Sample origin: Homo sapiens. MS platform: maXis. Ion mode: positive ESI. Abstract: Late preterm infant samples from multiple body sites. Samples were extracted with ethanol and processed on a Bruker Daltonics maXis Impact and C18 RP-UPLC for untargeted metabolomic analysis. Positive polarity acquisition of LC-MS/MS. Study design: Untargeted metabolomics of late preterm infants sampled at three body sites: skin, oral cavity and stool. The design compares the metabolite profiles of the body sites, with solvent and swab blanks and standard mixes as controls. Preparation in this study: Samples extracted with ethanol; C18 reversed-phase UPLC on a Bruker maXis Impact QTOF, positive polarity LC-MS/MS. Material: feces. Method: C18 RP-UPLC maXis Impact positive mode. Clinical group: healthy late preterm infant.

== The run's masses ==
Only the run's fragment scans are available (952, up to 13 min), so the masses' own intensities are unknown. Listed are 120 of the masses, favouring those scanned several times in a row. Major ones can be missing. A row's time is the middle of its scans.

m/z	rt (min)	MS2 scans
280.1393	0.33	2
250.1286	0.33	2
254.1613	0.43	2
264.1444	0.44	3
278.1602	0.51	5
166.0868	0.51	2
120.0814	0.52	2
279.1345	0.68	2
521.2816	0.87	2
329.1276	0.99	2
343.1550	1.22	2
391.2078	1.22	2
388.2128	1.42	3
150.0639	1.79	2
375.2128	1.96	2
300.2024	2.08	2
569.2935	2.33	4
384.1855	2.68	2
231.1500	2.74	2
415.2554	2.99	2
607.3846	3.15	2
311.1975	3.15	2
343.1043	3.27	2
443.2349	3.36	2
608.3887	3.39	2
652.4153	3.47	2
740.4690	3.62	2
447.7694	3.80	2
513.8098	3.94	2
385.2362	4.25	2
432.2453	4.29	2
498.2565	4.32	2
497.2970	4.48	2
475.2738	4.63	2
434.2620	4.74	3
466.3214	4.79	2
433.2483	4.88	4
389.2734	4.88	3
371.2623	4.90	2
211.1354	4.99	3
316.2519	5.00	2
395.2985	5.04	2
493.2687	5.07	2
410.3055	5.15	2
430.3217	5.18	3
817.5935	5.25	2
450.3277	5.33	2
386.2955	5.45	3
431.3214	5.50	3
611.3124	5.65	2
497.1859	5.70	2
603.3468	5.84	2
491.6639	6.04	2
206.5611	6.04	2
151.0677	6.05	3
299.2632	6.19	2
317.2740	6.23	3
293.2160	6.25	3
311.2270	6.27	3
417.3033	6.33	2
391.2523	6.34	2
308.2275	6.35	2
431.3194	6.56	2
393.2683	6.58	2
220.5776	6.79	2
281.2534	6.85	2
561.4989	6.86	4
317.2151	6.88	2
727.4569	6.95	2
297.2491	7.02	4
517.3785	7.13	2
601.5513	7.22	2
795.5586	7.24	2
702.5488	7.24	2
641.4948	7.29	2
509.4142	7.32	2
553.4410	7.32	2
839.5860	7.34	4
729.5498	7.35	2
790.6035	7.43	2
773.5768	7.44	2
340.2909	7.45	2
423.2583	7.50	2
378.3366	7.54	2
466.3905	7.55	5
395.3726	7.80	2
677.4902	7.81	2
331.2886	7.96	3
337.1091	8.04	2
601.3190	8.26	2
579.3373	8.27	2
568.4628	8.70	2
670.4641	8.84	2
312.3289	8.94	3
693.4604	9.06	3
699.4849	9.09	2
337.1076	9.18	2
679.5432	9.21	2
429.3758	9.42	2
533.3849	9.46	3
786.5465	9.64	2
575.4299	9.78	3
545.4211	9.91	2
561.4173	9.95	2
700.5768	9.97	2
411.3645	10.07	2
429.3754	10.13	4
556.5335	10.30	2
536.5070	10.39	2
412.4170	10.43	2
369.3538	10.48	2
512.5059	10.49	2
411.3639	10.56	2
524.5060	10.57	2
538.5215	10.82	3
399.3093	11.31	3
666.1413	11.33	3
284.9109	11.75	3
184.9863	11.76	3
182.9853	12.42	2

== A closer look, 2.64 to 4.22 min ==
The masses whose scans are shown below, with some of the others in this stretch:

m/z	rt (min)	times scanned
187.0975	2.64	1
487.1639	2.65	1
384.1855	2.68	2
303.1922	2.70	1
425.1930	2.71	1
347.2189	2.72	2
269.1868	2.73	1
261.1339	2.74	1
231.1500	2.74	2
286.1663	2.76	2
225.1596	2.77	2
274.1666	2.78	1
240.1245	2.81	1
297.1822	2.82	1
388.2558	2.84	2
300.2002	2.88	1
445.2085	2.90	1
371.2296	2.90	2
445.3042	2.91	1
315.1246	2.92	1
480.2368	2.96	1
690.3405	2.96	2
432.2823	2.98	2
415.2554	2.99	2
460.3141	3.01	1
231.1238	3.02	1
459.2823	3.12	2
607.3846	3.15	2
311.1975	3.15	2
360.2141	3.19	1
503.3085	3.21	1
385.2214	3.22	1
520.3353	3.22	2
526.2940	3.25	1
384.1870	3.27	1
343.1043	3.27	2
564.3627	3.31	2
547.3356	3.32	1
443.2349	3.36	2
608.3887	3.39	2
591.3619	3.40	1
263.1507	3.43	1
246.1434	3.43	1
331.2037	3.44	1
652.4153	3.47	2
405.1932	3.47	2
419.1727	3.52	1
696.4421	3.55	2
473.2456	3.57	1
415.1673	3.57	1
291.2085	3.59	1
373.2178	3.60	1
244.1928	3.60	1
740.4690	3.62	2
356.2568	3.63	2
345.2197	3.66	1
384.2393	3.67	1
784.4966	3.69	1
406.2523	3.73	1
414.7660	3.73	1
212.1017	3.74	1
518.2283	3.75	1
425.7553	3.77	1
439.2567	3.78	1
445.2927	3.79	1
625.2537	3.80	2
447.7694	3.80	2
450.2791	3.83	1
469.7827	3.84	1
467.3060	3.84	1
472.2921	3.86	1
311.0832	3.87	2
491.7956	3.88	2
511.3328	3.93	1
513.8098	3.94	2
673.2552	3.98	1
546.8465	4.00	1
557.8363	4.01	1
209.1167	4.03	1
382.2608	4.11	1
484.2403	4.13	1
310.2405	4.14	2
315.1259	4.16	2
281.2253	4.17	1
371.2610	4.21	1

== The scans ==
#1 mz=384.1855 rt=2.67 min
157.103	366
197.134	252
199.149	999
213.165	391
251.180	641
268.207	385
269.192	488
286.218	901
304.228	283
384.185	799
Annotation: C19H30NO5S+; most likely C19H29NO5S as [M+H]+. No structure assigned. Estimated probability 0.87. Class: Steroids and steroid derivatives.
Assigned peaks:
m/z 384.185 C19H30NO5S+ precursor
m/z 304.228 C19H30NO2+ loss of SO3
m/z 286.218 C19H28NO+ loss of H2O4S
m/z 213.165 C16H21+ loss of C3H9NO5S
m/z 199.149 C15H19+ loss of C4H11NO5S
m/z 197.134 C15H17+
m/z 157.103 C12H13+

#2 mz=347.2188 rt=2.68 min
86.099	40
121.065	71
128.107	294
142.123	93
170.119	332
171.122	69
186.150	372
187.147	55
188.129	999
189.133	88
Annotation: C16H31N2O6+; most likely C16H30N2O6 as [M+H]+. No structure assigned. Estimated probability 0.92.
Assigned peaks:
m/z 188.129 C9H18NO3+ loss of C7H13NO3
m/z 187.147 C9H19N2O2+ loss of C7H12O4
m/z 186.150 C10H20NO2+ loss of C6H11NO4
m/z 170.119 C9H16NO2+ loss of C7H15NO4
m/z 142.123 C8H16NO+
m/z 128.107 C7H14NO+
m/z 121.065 C8H9O+

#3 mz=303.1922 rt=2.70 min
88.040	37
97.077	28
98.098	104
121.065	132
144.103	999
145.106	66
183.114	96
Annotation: C14H27N2O5+; most likely C14H26N2O5 as [M+H]+. No structure assigned. Estimated probability 0.95.
Assigned peaks:
m/z 183.114 C9H15N2O2+ loss of C5H12O3
m/z 144.103 C7H14NO2+ loss of C7H13NO3
m/z 121.065 C8H9O+
m/z 98.098 C6H12N+

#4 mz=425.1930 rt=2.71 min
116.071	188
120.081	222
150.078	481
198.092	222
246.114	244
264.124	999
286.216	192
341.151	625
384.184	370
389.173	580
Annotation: Best ion formula, uncertain: C20H29N2O8+. Estimated probability 0.68.
Assigned peaks:
m/z 389.173 C20H25N2O6+ loss of 2 H2O
m/z 341.151 C19H21N2O4+
m/z 264.124 C14H18NO4+ loss of C6H11NO4
m/z 246.114 C14H16NO3+ loss of C6H13NO5
m/z 198.092 C13H12NO+
m/z 120.081 C8H10N+
m/z 116.071 C5H10NO2+
Possible structures for C20H28N2O8 [M+H]+ (probability):
0.17 O=C(CNC(Cc1ccccc1)C(=O)N1CCCC1C(=O)O)C(O)C(O)C(O)CO (in silico)
0.83 something else

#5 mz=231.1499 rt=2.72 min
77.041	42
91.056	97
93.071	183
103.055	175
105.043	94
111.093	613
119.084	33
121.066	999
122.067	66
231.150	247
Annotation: Composition C14H19N2O+; not identified further. Estimated probability 0.99.
Assigned peaks:
m/z 231.150 C14H19N2O+ precursor
m/z 121.066 C8H9O+ loss of C6H10N2
m/z 111.093 C6H11N2+ loss of C8H8O
m/z 103.055 C8H7+ loss of C6H12N2O
m/z 93.071 C7H9+ loss of C7H10N2O
m/z 91.056 C7H7+ loss of C7H12N2O

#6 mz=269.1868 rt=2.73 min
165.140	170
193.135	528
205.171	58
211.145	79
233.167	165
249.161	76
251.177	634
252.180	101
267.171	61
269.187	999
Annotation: Composition C14H25N2O3+; not identified further. Estimated probability 0.97.
Assigned peaks:
m/z 269.187 C14H25N2O3+ precursor
m/z 251.177 C14H23N2O2+ loss of H2O
m/z 233.167 C14H21N2O+ loss of 2 H2O
m/z 211.145 C11H19N2O2+ loss of C3H6O
m/z 205.171 C13H21N2+ loss of CH2O2 + H2O
m/z 193.135 C11H17N2O+ loss of C3H8O2
m/z 165.140 C10H17N2+ loss of C4H8O3

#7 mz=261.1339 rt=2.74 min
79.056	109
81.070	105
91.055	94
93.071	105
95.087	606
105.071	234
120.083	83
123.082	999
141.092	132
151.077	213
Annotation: Composition C12H21O6+; not identified further. Estimated probability 0.99.
Assigned peaks:
m/z 151.077 C9H11O2+
m/z 141.092 C8H13O2+ loss of C4H8O4
m/z 123.082 C8H11O+ loss of C4H10O5
m/z 105.071 C8H9+
m/z 95.087 C7H11+ loss of C5H10O6
m/z 93.071 C7H9+ loss of C5H12O6
m/z 91.055 C7H7+
m/z 81.070 C6H9+ loss of C6H12O6

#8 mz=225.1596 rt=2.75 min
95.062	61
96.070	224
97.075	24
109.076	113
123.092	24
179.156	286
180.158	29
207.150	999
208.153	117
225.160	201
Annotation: [M+H]+ of C12H20N2O2; best candidate, uncertain: 8-(1-methylimidazol-2-yl)octanoic acid, Cn1ccnc1CCCCCCCC(=O)O. Estimated probability 0.50. Class: Fatty Acyls.
Assigned peaks:
m/z 225.160 C12H21N2O2+ precursor
m/z 207.150 C12H19N2O+ loss of H2O
m/z 179.156 C11H19N2+ loss of CH2O2
m/z 109.076 C6H9N2+ loss of C6H12O2
m/z 95.062 C5H7N2+ loss of C7H14O2
Possible structures for C12H20N2O2 [M+H]+ (probability):
0.50 8-(1-methylimidazol-2-yl)octanoic acid, Cn1ccnc1CCCCCCCC(=O)O
0.50 something else

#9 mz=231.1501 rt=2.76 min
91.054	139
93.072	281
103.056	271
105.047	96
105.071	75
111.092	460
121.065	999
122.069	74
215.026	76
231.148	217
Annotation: Composition C14H19N2O+; not identified further. Estimated probability 0.99.
Assigned peaks:
m/z 121.065 C8H9O+ loss of C6H10N2
m/z 111.092 C6H11N2+ loss of C8H8O
m/z 105.071 C8H9+ loss of C6H10N2O
m/z 103.056 C8H7+ loss of C6H12N2O
m/z 93.072 C7H9+ loss of C7H10N2O
m/z 91.054 C7H7+ loss of C7H12N2O

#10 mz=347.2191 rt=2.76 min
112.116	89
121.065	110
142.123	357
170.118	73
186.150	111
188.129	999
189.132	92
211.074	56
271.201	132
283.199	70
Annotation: C16H31N2O6+; most likely C16H30N2O6 as [M+H]+. No structure assigned. Estimated probability 0.95. Class: Carboxylic acids and derivatives.
Assigned peaks:
m/z 188.129 C9H18NO3+ loss of C7H13NO3
m/z 186.150 C10H20NO2+ loss of C6H11NO4
m/z 170.118 C9H16NO2+ loss of C7H15NO4
m/z 142.123 C8H16NO+
m/z 121.065 C8H9O+

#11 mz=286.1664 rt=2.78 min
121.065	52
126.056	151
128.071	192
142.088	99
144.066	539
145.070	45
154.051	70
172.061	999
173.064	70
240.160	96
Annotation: C14H24NO5+; most likely C14H23NO5 as [M+H]+. No structure assigned. Estimated probability 0.93.
Assigned peaks:
m/z 240.160 C13H22NO3+ loss of CH2O2
m/z 172.061 C7H10NO4+ loss of C7H14O
m/z 154.051 C7H8NO3+ loss of C7H16O2
m/z 144.066 C6H10NO3+ loss of C8H14O2
m/z 142.088 C7H12NO2+ loss of C7H12O3
m/z 128.071 C6H10NO2+ loss of C8H14O3
m/z 126.056 C6H8NO2+ loss of C8H16O3
m/z 121.065 C8H9O+ loss of C6H15NO4

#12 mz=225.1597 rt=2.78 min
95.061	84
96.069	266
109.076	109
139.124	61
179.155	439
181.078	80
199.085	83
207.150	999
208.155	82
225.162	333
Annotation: C12H21N2O2+; most likely C12H20N2O2 as [M+H]+. No structure assigned. Estimated probability 0.97.
Assigned peaks:
m/z 225.162 C12H21N2O2+ precursor
m/z 207.150 C12H19N2O+ loss of H2O
m/z 179.155 C11H19N2+ loss of CH2O2
m/z 139.124 C8H15N2+ loss of C4H6O2
m/z 109.076 C6H9N2+ loss of C6H12O2
m/z 95.061 C5H7N2+ loss of C7H14O2
Possible structures for C12H20N2O2 [M+H]+ (probability):
0.50 8-(1-methylimidazol-2-yl)octanoic acid, Cn1ccnc1CCCCCCCC(=O)O
0.50 something else

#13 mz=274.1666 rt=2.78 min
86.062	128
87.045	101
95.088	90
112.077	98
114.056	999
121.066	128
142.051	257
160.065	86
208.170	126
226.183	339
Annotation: Composition C13H24NO5+; not identified further. Estimated probability 0.99.
Assigned peaks:
m/z 142.051 C6H8NO3+ loss of C7H16O2
m/z 121.066 C8H9O+
m/z 114.056 C5H8NO2+ loss of C8H16O3
m/z 112.077 C6H10NO+ loss of C7H14O4
m/z 87.045 C4H7O2+ loss of C9H17NO3

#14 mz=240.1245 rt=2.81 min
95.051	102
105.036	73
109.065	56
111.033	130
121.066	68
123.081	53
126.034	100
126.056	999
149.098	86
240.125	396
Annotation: C12H18NO4+; most likely C12H17NO4 as [M+H]+. No structure assigned. Estimated probability 0.72.
Assigned peaks:
m/z 240.125 C12H18NO4+ precursor
m/z 149.098 C10H13O+ loss of C2H5NO3
m/z 126.056 C6H8NO2+ loss of C6H10O2
m/z 123.081 C8H11O+ loss of C4H7NO3
m/z 121.066 C8H9O+ loss of C4H9NO3
m/z 111.033 C5H5NO2+•
m/z 109.065 C7H9O+ loss of C5H9NO3
m/z 95.051 C6H7O+ loss of C6H11NO3

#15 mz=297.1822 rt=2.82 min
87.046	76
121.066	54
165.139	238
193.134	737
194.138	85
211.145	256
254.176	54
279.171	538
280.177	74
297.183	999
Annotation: Best ion formula, uncertain: C15H25N2O4+. Estimated probability 0.60.
Assigned peaks:
m/z 297.183 C15H25N2O4+ precursor
m/z 279.171 C15H23N2O3+ loss of H2O
m/z 254.176 C14H24NO3+ loss of HNCO
m/z 211.145 C11H19N2O2+ loss of C4H6O2
m/z 193.134 C11H17N2O+ loss of C4H8O3
m/z 165.139 C10H17N2+ loss of C5H8O4
m/z 121.066 C8H9O+ loss of C7H16N2O3
m/z 87.046 C4H7O2+

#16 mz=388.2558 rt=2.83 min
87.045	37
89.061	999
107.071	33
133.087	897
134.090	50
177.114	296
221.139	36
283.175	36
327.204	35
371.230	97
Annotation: Likely Octaethylene glycol, OCCOCCOCCOCCOCCOCCOCCOCCO (C16H34O9, [M+NH4]+). Estimated probability 0.89.
Assigned peaks:
m/z 371.230 C16H35O9+ loss of NH3
m/z 177.114 C8H17O4+ from *CCOCCOCCOCCO
m/z 133.087 C6H13O3+ from *CCOCCOCCO
m/z 89.061 C4H9O2+ from *CCOCCO
Possible structures for C16H34O9 [M+NH4]+ (probability):
0.89 Octaethylene glycol, OCCOCCOCCOCCOCCOCCOCCOCCO
0.11 something else

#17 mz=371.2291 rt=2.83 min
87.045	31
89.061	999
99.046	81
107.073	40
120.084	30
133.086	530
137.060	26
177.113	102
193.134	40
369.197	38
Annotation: Comes out with scan 16, and together they fit one molecule, C16H34O9, as [M+NH4]+ there and [M+H]+ here. Likely Octaethylene glycol, OCCOCCOCCOCCOCCOCCOCCOCCO (C16H34O9, [M+H]+). Estimated probability 0.89.
Assigned peaks:
m/z 177.113 C8H17O4+ from *CCOCCOCCOCCO
m/z 133.086 C6H13O3+ from *CCOCCOCCO
m/z 89.061 C4H9O2+ from *CCOCCO
Possible structures for C16H34O9 [M+H]+ (probability):
0.89 Octaethylene glycol, OCCOCCOCCOCCOCCOCCOCCOCCO
0.11 something else

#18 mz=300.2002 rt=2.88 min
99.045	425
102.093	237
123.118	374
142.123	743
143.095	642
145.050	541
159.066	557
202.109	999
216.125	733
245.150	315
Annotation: Small ions: 123.118 C9H15+, 102.093 C5H12NO+. No confident formula. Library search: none.

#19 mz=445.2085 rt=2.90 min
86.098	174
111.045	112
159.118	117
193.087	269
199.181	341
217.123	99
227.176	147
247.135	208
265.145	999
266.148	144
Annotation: Mass differences fit C6H12O6 to 265.145. Small ions: 159.118 C12H15+, 86.098 C5H12N+. Often a marker: 86.098 (leucine or isoleucine immonium); isomers are possible. No confident formula. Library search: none.

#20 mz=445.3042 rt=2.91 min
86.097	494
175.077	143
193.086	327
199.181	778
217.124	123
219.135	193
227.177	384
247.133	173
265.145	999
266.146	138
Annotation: C21H41N4O6+; most likely C21H40N4O6 as [M+H]+. No structure assigned. Estimated probability 0.96.
Assigned peaks:
m/z 227.177 C12H23N2O2+
m/z 219.135 C9H19N2O4+
m/z 217.124 C14H17O2+
m/z 199.181 C11H23N2O+
m/z 193.086 C11H13O3+
m/z 175.077 C11H11O2+
m/z 86.097 C5H12N+

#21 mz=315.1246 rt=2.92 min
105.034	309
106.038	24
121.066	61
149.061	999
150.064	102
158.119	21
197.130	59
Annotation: [M+H]+ of C18H18O5; best candidate, uncertain: Diethylene glycol dibenzoate, O=C(OCCOCCOC(=O)c1ccccc1)c1ccccc1. Estimated probability 0.56.
Assigned peaks:
m/z 149.061 C9H9O2+ loss of C9H10O3
m/z 121.066 C8H9O+ loss of C10H10O4
m/z 105.034 C7H5O+
Possible structures for C18H18O5 [M+H]+ (probability):
0.56 Diethylene glycol dibenzoate, O=C(OCCOCCOC(=O)c1ccccc1)c1ccccc1
0.44 something else

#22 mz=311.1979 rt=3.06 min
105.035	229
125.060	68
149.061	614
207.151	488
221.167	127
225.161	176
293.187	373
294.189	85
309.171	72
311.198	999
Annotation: Composition C16H27N2O4+; not identified further. Estimated probability 0.92.
Assigned peaks:
m/z 311.198 C16H27N2O4+ precursor
m/z 293.187 C16H25N2O3+ loss of H2O
m/z 225.161 C12H21N2O2+ loss of C4H6O2
m/z 221.167 C13H21N2O+ loss of C3H6O3
m/z 207.151 C12H19N2O+ loss of C4H8O3
m/z 149.061 C9H9O2+ loss of C7H18N2O2
m/z 125.060 C7H9O2+ loss of C9H18N2O2
m/z 105.035 C7H5O+

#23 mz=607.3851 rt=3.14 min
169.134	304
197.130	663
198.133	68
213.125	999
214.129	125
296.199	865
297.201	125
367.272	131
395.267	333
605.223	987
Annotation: C30H51N6O7+; most likely C30H50N6O7 as [M+H]+. No structure assigned. Estimated probability 0.97.
Assigned peaks:
m/z 395.267 C20H35N4O4+
m/z 296.199 C15H26N3O3+
m/z 213.125 C10H17N2O3+
m/z 197.130 C10H17N2O2+
m/z 169.134 C9H17N2O+
Possible structures for C30H50N6O7 [M+H]+ (probability):
0.27 CC(C)C(NC(=O)C1CCCN1)C(=O)NC(C(=O)NC(C(=O)N1CCCC1C(=O)N1CCCC1C(=O)O)C(C)C)C(C)C
0.07 CC(C)C(N)C(=O)N1CCCC1C(=O)NC(C(=O)NC(C(=O)N1CCCC1C(=O)N1CCCC1C(=O)O)C(C)C)C(C)C (in silico)
0.66 something else

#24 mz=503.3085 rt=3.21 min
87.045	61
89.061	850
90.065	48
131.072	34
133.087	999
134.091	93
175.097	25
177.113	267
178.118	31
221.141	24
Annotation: Neutral formula C22H46O12 ([M+H]+); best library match undecaethylene glycol, SMILES C(O)COCCOCCOCCOCCOCCOCCOCCOCCOCCOCCO.
Assigned peaks:
m/z 221.141 C10H21O5+ from *CCOCCOCCOCCOCCO
m/z 177.113 C8H17O4+ from *CCOCCOCCOCCO
m/z 175.097 C8H15O4+
m/z 133.087 C6H13O3+ from *CCOCCOCCO
m/z 131.072 C6H11O3+
m/z 89.061 C4H9O2+ from *CCOCCO
m/z 87.045 C4H7O2+

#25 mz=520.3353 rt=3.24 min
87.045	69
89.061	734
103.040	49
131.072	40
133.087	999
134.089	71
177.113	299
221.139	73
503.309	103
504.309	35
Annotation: Appears at about the same time as scan 24, and the two masses fit one molecule, C22H46O12, as [M+H]+ there and [M+NH4]+ here. C22H46O12, [M+NH4]+: undecaethylene glycol or an isomer (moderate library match). OCCOCCOCCOCCOCCOCCOCCOCCOCCOCCOCCO.
Assigned peaks:
m/z 503.309 C22H47O12+ loss of NH3
m/z 221.139 C10H21O5+
m/z 177.113 C8H17O4+
m/z 133.087 C6H13O3+
m/z 131.072 C6H11O3+
m/z 89.061 C4H9O2+
m/z 87.045 C4H7O2+

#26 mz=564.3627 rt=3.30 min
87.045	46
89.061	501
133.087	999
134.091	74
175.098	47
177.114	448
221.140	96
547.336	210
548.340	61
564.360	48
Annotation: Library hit: dodecaethylene glycol; C24H50O13; [M+NH4]+; OCCOCCOCCOCCOCCOCCOCCOCCOCCOCCOCCOCCO. Stereochemistry is not determined.
Assigned peaks:
m/z 564.360 C24H54NO13+ precursor
m/z 547.336 C24H51O13+ loss of NH3
m/z 221.140 C10H21O5+ from *CCOCCOCCOCCOCCO
m/z 177.114 C8H17O4+ from *CCOCCOCCOCCO
m/z 175.098 C8H15O4+
m/z 133.087 C6H13O3+ from *CCOCCOCCO
m/z 89.061 C4H9O2+ from *CCOCCO
m/z 87.045 C4H7O2+

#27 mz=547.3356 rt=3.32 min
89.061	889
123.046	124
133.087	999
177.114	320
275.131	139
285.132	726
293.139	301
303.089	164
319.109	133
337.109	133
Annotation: Appears at about the same time as scan 26, and together they fit one molecule, C24H50O13, as [M+NH4]+ there and [M+H]+ here. Likely dodecaethylene glycol, OCCOCCOCCOCCOCCOCCOCCOCCOCCOCCOCCOCCO (C24H50O13, [M+H]+). Estimated probability 0.80.
Assigned peaks:
m/z 293.139 C16H21O5+
m/z 275.131 C16H19O4+
m/z 177.114 C8H17O4+ from *CCOCCOCCOCCO
m/z 133.087 C6H13O3+ from *CCOCCOCCO
m/z 123.046 C7H7O2+
m/z 89.061 C4H9O2+ from *CCOCCO
Possible structures for C24H50O13 [M+H]+ (probability):
0.80 dodecaethylene glycol, OCCOCCOCCOCCOCCOCCOCCOCCOCCOCCOCCOCCO
0.20 something else

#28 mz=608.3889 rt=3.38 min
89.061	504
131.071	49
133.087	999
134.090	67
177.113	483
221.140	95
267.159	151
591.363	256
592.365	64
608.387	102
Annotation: [M+NH4]+ of C26H54O14. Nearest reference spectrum HO-PEG13-OH, C(COCCOCCOCCOCCOCCOCCOCCO)OCCOCCOCCOCCOCCO; the fit is partial, so an isomer is as likely.
Assigned peaks:
m/z 608.387 C26H58NO14+ precursor
m/z 221.140 C10H21O5+
m/z 177.113 C8H17O4+
m/z 133.087 C6H13O3+
m/z 89.061 C4H9O2+

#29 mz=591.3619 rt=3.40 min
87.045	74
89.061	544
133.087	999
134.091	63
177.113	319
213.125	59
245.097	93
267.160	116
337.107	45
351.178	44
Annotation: Elutes with scan 28, and the two masses fit one molecule, C26H54O14, as [M+NH4]+ there and [M+H]+ here. Tentative: HO-PEG13-OH (C26H54O14, [M+H]+), OCCOCCOCCOCCOCCOCCOCCOCCOCCOCCOCCOCCOCCO, or a close isomer.
Assigned peaks:
m/z 177.113 C8H17O4+
m/z 133.087 C6H13O3+
m/z 89.061 C4H9O2+
m/z 87.045 C4H7O2+

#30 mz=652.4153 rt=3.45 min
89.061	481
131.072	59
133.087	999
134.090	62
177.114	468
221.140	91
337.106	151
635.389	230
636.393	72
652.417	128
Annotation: C28H58O15, [M+NH4]+: HO-PEG14-OH or an isomer (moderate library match). OCCOCCOCCOCCOCCOCCOCCOCCOCCOCCOCCOCCOCCOCCO.
Assigned peaks:
m/z 652.417 C28H62NO15+ precursor
m/z 635.389 C28H59O15+ loss of NH3
m/z 221.140 C10H21O5+
m/z 177.114 C8H17O4+
m/z 133.087 C6H13O3+
m/z 131.072 C6H11O3+
m/z 89.061 C4H9O2+

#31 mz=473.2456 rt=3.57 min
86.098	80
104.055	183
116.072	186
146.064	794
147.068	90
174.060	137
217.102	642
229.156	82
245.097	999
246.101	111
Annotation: C21H37N4O6S+; most likely C21H36N4O6S as [M+H]+. No structure assigned. Estimated probability 0.97.
Assigned peaks:
m/z 229.156 C11H21N2O3+
m/z 174.060 C7H12NO2S+
m/z 146.064 C6H12NOS+
m/z 116.072 C5H10NO2+
m/z 86.098 C5H12N+
Possible structures for C21H36N4O6S [M+H]+ (probability):
0.09 CCC(C)C(NC(=O)C(C)NC(=O)C(CCSC)NC(C)=O)C(=O)N1CCCC1C(=O)O (in silico)
0.05 CSCCC(NC(C)=O)C(=O)NC(C)C(=O)NC(CC(C)C)C(=O)N1CCCC1C(=O)O (in silico)
0.86 something else

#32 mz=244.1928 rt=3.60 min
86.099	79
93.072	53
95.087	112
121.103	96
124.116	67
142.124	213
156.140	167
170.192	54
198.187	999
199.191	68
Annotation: C13H26NO3+; most likely C13H25NO3 as [M+H]+. No structure assigned. Estimated probability 0.96. Class: Carboxylic acids and derivatives.
Assigned peaks:
m/z 198.187 C12H24NO+ loss of CH2O2
m/z 170.192 C11H24N+ loss of C2H2O3
m/z 156.140 C9H18NO+ loss of C4H8O2
m/z 142.124 C8H16NO+ loss of C5H10O2
m/z 121.103 C9H13+
m/z 95.087 C7H11+ loss of C6H15NO3

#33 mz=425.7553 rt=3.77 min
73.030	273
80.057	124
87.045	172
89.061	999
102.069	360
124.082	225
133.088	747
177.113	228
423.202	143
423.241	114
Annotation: Small ions: 89.061 C4H9O2+, 87.045 C4H7O2+. Often a marker: 89.061 (polyethylene glycol unit); isomers are possible. No confident formula. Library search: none.

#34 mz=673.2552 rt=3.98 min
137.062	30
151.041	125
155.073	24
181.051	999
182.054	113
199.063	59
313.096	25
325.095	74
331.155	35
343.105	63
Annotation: Composition C34H41O14+; not identified further. Estimated probability 0.97.
Assigned peaks:
m/z 343.105 C15H19O9+
m/z 325.095 C15H17O8+
m/z 181.051 C9H9O4+
m/z 151.041 C8H7O3+

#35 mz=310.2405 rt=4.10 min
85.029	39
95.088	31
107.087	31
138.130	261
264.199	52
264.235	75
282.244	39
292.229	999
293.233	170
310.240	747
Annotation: Composition C18H32NO3+; not identified further. Estimated probability 0.99.
Assigned peaks:
m/z 310.240 C18H32NO3+ precursor
m/z 292.229 C18H30NO2+ loss of H2O
m/z 264.235 C17H30NO+ loss of CH2O2
m/z 264.199 C16H26NO2+ loss of C2H6O

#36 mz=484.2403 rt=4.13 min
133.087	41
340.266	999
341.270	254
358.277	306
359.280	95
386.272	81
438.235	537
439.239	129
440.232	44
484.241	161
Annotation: Best ion formula, uncertain: C24H38NO7S+. Estimated probability 0.67.
Assigned peaks:
m/z 484.241 C24H38NO7S+ precursor
m/z 438.235 C23H36NO5S+ loss of CH2O2
m/z 386.272 C24H36NO3+ loss of H2O4S
m/z 358.277 C23H36NO2+ loss of CH2O5S
m/z 340.266 C23H34NO+ loss of CH4O6S

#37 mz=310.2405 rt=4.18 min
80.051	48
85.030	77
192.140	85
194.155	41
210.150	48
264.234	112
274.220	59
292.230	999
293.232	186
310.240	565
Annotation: Composition C18H32NO3+; not identified further. Estimated probability 1.00.
Assigned peaks:
m/z 310.240 C18H32NO3+ precursor
m/z 292.230 C18H30NO2+ loss of H2O
m/z 274.220 C18H28NO+ loss of 2 H2O
m/z 264.234 C17H30NO+ loss of CH2O2
m/z 210.150 C12H20NO2+ loss of C6H12O
m/z 194.155 C12H20NO+ loss of C6H12O2
m/z 192.140 C12H18NO+ loss of C6H14O2
m/z 85.030 C4H5O2+
m/z 80.051 C5H6N+

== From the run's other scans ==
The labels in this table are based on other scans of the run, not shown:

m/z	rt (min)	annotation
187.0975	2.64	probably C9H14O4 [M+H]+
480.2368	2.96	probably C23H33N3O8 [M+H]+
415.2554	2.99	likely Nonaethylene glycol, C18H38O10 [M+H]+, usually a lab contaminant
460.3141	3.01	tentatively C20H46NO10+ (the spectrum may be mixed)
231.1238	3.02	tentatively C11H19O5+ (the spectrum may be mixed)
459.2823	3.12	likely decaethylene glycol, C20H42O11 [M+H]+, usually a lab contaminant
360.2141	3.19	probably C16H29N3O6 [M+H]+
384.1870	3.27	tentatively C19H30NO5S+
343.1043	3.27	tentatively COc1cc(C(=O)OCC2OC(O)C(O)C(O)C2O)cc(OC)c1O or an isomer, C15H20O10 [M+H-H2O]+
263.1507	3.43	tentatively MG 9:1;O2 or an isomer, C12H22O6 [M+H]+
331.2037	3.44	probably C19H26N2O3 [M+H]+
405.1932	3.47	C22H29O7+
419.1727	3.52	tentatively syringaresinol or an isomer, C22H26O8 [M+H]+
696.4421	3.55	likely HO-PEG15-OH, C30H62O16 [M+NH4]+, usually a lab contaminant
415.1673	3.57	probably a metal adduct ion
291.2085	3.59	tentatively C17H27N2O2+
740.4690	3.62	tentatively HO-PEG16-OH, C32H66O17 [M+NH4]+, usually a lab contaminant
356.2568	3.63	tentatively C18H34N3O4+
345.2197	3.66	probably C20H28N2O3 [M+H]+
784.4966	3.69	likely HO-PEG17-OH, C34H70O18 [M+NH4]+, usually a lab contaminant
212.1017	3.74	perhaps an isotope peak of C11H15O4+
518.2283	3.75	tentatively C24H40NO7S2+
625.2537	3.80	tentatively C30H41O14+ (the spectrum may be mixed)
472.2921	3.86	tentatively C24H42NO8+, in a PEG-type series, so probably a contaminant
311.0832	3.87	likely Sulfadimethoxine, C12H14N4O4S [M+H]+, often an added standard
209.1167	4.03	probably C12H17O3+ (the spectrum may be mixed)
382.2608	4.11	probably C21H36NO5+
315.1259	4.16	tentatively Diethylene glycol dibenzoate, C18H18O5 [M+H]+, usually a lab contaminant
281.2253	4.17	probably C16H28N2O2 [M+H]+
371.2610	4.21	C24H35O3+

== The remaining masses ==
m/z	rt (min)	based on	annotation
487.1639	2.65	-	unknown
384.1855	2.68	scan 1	probably C19H29NO5S [M+H]+
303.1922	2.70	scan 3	probably C14H26N2O5 [M+H]+
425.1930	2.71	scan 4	tentatively C20H29N2O8+
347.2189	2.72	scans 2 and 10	probably C16H30N2O6 [M+H]+
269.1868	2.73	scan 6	C14H25N2O3+
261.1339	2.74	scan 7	C12H21O6+
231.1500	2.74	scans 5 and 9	C14H19N2O+
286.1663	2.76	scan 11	probably C14H23NO5 [M+H]+
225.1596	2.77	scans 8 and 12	tentatively 8-(1-methylimidazol-2-yl)octanoic acid, C12H20N2O2 [M+H]+
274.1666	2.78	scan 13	C13H24NO5+
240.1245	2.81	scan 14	probably C12H17NO4 [M+H]+
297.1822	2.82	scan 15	tentatively C15H25N2O4+
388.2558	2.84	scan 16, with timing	probably [M+NH4]+ of the molecule that gives 371.2296 (likely Octaethylene glycol), usually a lab contaminant
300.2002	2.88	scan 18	unknown
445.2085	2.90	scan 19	unknown
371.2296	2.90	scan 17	likely Octaethylene glycol, C16H34O9 [M+H]+, usually a lab contaminant
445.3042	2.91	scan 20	probably C21H40N4O6 [M+H]+
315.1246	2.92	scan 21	tentatively Diethylene glycol dibenzoate, C18H18O5 [M+H]+, usually a lab contaminant
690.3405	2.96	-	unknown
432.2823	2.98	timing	probably [M+NH4]+ of the molecule that gives 415.2554 (likely Nonaethylene glycol), usually a lab contaminant
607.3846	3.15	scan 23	probably C30H50N6O7 [M+H]+
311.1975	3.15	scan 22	C16H27N2O4+
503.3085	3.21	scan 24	putatively undecaethylene glycol, C22H46O12 [M+H]+, usually a lab contaminant
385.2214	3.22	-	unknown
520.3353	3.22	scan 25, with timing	probably [M+NH4]+ of the molecule that gives 503.3085 (putatively undecaethylene glycol), usually a lab contaminant
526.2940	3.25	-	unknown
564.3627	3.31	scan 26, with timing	probably [M+NH4]+ of the molecule that gives 547.3356 (likely dodecaethylene glycol), usually a lab contaminant
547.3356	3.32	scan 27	likely dodecaethylene glycol, C24H50O13 [M+H]+, usually a lab contaminant
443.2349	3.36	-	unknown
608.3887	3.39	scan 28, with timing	probably [M+NH4]+ of the molecule that gives 591.3619 (tentatively HO-PEG13-OH or an isomer), usually a lab contaminant
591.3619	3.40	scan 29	tentatively HO-PEG13-OH or an isomer, C26H54O14 [M+H]+, usually a lab contaminant
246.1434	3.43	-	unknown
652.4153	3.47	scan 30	tentatively HO-PEG14-OH or an isomer, C28H58O15 [M+NH4]+, usually a lab contaminant
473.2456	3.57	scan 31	probably C21H36N4O6S [M+H]+
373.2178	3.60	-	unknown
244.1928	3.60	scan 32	probably C13H25NO3 [M+H]+
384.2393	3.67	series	probably a PEG-type polymer or detergent, in a series 44.026 Da apart in neutral mass
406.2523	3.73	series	probably a PEG-type polymer or detergent, in a series 44.026 Da apart in neutral mass
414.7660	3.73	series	probably a PEG-type polymer or detergent, in a series 44.026 Da apart in neutral mass
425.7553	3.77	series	probably a PEG-type polymer or detergent, in a series 44.026 Da apart in neutral mass
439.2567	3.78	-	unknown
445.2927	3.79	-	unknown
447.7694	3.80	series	probably a PEG-type polymer or detergent, in a series 44.026 Da apart in neutral mass
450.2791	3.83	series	probably a PEG-type polymer or detergent, in a series 44.026 Da apart in neutral mass
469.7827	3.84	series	probably a PEG-type polymer or detergent, in a series 44.026 Da apart in neutral mass
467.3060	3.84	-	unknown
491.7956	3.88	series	probably a PEG-type polymer or detergent, in a series 44.026 Da apart in neutral mass
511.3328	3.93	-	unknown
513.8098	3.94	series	probably a PEG-type polymer or detergent, in a series 44.026 Da apart in neutral mass
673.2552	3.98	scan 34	C34H41O14+
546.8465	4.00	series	probably a PEG-type polymer or detergent, in a series 44.026 Da apart in neutral mass
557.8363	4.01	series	probably a PEG-type polymer or detergent, in a series 44.026 Da apart in neutral mass
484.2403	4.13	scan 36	tentatively C24H38NO7S+
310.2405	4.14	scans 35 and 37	C18H32NO3+

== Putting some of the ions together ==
- At 2.90 min, 2 masses probably come from one molecule, likely Octaethylene glycol (C16H34O9), usually a lab contaminant: 371.2296 [M+H]+ and 388.2558 [M+NH4]+.
- At 2.99 min, 2 masses probably come from one molecule, likely Nonaethylene glycol (C18H38O10), usually a lab contaminant: 415.2554 [M+H]+ and 432.2823 [M+NH4]+.
- At 3.21 min, 2 masses probably come from one molecule, putatively undecaethylene glycol (C22H46O12), usually a lab contaminant: 503.3085 [M+H]+ and 520.3353 [M+NH4]+.
- At 3.32 min, 2 masses probably come from one molecule, likely dodecaethylene glycol (C24H50O13), usually a lab contaminant: 547.3356 [M+H]+ and 564.3627 [M+NH4]+.
- At 3.40 min, 2 masses probably come from one molecule, tentatively HO-PEG13-OH or an isomer (C26H54O14), usually a lab contaminant: 591.3619 [M+H]+ and 608.3887 [M+NH4]+.